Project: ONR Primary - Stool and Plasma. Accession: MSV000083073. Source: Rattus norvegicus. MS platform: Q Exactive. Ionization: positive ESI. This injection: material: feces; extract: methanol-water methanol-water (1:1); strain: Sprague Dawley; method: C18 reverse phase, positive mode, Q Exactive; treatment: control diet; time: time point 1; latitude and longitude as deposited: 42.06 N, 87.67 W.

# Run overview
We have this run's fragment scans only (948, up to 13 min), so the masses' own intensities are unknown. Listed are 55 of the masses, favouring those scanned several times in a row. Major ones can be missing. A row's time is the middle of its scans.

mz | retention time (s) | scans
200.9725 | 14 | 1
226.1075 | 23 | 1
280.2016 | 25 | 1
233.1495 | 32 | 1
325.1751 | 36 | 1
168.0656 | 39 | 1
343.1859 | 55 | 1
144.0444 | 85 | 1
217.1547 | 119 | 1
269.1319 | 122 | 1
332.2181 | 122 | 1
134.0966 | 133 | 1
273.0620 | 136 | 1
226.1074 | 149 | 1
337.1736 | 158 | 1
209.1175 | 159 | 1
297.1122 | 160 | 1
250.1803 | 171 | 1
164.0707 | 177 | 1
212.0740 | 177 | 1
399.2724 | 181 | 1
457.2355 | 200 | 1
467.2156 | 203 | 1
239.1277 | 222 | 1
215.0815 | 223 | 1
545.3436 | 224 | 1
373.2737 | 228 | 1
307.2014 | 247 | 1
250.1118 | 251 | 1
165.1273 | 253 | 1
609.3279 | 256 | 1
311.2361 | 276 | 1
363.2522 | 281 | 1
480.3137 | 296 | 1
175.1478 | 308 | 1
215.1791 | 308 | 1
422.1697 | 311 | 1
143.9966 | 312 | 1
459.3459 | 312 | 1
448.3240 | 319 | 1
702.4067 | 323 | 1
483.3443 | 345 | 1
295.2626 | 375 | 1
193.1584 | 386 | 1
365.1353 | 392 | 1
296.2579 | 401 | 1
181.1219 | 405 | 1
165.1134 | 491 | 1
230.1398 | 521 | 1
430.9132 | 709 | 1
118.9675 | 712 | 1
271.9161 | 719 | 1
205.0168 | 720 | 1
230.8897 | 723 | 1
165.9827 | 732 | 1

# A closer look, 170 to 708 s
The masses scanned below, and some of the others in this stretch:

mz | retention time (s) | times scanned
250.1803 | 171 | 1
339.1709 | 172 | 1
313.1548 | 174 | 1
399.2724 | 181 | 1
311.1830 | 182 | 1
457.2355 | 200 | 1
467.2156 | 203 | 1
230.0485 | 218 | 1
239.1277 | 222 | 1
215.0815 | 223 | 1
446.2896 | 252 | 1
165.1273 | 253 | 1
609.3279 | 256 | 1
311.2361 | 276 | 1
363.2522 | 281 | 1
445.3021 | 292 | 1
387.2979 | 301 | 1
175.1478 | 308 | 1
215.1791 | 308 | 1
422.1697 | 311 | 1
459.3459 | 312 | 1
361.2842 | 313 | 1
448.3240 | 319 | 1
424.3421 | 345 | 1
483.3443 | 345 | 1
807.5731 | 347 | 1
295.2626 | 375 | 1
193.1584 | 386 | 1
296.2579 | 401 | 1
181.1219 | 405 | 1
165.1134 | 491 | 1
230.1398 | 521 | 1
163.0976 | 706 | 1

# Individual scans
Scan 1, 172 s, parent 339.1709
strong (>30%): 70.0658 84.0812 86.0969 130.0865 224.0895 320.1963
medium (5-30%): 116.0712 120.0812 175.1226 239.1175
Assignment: Small ions: 130.0865 C6H12NO2+, 120.0812 C8H10N+, 116.0712 C5H10NO2+, 86.0969 C5H12N+, 84.0812 C5H10N+, 70.0658 C4H8N+.

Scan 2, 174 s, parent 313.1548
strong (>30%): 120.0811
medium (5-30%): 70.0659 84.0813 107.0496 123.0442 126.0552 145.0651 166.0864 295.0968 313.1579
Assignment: Likely Phe-Phe, NC(Cc1ccccc1)C(=O)NC(Cc1ccccc1)C(=O)O or a close isomer (C18H20N2O3, [M+H]+). Class: Carboxylic acids and derivatives.
Assigned peaks:
  70.0659 C4H8N+
  84.0813 C5H10N+
  107.0496 C7H7O+
  120.0811 C8H10N+
  123.0442 C7H7O2+
  126.0552 C6H8NO2+
  145.0651 C10H9O+
  166.0864 C9H12NO2+
  313.1579 C18H21N2O3+ (precursor)

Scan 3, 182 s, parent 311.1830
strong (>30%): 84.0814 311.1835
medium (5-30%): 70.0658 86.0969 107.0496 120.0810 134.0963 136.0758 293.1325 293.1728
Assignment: Precursor loses H2O to 293.1728. Small ions: 136.0758 C8H10NO+, 134.0963 C9H12N+, 120.0810 C8H10N+, 107.0496 C7H7O+, 86.0969 C5H12N+, 84.0814 C5H10N+, 70.0658 C4H8N+.

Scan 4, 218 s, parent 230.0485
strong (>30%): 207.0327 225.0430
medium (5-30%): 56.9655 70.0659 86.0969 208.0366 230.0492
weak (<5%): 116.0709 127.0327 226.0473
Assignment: Reads as siloxane background ion.

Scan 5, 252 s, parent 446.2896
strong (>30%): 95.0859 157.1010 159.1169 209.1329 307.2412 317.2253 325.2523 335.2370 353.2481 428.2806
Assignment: Ion formula C26H40NO5+; adduct and structure open. Class: Steroids and steroid derivatives.
Assigned peaks:
  95.0859 C7H11+
  157.1010 C12H13+
  159.1169 C12H15+
  209.1329 C16H17+
  325.2523 C23H33O+
  335.2370 C24H31O+
  353.2481 C24H33O2+ (C2H7NO3 lost)
  428.2806 C26H38NO4+ (H2O lost)
Structure candidates, most likely first:
  Glyco-delta22-omega-muricholic acid, CC(C=CC(=O)NCC(=O)O)C1CCC2C3C(O)C(O)C4CC(O)CCC4(C)C3CCC12C as [M+H-H2O]+, p=6%
  CC(=CCC(=O)NCC(=O)O)C1CCC2C3C(=O)CC4CC(O)CCC4(C)C3CCC12C as [M+H]+ (in silico), p=4%
  something else, p=90%

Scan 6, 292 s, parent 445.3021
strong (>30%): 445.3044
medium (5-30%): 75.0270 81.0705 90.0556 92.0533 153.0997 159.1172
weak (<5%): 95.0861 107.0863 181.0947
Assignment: Small ions: 159.1172 C12H15+, 107.0863 C8H11+, 95.0861 C7H11+, 90.0556 C3H8NO2+, 81.0705 C6H9+.

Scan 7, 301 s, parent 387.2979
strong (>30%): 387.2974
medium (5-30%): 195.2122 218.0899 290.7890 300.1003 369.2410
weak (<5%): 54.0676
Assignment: Ion formula C22H40N2NaO2+; adduct and structure open. This ion alone may not settle the call.

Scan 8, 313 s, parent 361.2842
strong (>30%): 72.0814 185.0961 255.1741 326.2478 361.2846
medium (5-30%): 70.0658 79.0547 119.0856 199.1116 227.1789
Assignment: Formula candidates: C22H37N2O2+, score 0.95. Top candidate: [M+H]+ of C22H36N2O2. If C22H37N2O2+: assigned product ions: 326.2478 C22H32NO+, 227.1789 C17H23+, 185.0961 C13H13O+, 119.0856 C9H11+, 79.0547 C6H7+, 72.0814 C4H10N+, 70.0658 C4H8N+. Precursor loses H2O + NH3 to 326.2478.

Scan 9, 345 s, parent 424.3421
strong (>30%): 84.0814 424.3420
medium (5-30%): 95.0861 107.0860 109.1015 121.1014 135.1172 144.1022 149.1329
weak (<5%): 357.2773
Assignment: Formula candidates: C25H46NO4+, score 0.87. If C25H46NO4+: fragments: 149.1329 C11H17+, 144.1022 C7H14NO2+, 135.1172 C10H15+, 121.1014 C9H13+, 109.1015 C8H13+, 107.0860 C8H11+, 95.0861 C7H11+, 84.0814 C5H10N+.

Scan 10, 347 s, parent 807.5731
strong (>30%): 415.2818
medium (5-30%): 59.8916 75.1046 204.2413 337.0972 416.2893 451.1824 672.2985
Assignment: Best ion formula, uncertain: C48H80NaO8+.
Assigned peaks:
  415.2818 C24H40NaO4+
  416.2893 C24H41NaO4+•

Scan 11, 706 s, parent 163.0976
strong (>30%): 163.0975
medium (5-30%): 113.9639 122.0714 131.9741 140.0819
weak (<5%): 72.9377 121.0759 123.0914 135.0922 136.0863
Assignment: Best ion formula, uncertain: C8H11N4+.
Assigned peaks:
  121.0759 C7H9N2+ (CH2N2 lost)
  122.0714 C6H8N3+ (C2H3N lost)
  123.0914 C7H11N2+ (CN2 lost)
  136.0863 C7H10N3+ (HCN lost)
  163.0975 C8H11N4+ (precursor)

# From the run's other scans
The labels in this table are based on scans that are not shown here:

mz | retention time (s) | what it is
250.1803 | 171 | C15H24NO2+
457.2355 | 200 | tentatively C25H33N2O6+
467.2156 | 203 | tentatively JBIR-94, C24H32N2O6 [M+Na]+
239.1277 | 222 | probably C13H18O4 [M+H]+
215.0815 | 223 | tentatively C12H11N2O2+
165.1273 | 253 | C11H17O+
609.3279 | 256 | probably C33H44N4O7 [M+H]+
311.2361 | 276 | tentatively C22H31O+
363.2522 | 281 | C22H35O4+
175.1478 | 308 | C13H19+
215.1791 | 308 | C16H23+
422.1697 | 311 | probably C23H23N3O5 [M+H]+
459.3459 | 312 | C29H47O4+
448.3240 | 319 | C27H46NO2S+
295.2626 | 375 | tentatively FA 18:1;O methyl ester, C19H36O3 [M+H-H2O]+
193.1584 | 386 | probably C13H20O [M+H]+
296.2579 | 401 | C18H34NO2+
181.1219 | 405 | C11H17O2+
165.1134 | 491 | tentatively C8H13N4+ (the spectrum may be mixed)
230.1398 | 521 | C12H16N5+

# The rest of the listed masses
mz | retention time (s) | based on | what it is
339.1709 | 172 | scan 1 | unassigned
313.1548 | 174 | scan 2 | likely Phe-Phe or an isomer, C18H20N2O3 [M+H]+
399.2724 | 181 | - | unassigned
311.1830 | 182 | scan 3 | unassigned
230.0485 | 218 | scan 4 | probably a siloxane background ion
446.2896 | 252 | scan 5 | C26H40NO5+
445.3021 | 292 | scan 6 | unassigned
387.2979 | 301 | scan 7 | probably C22H40N2NaO2+
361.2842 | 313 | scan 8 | unassigned
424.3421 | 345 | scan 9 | unassigned
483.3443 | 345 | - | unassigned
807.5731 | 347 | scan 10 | tentatively C48H80NaO8+
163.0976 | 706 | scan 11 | tentatively C8H11N4+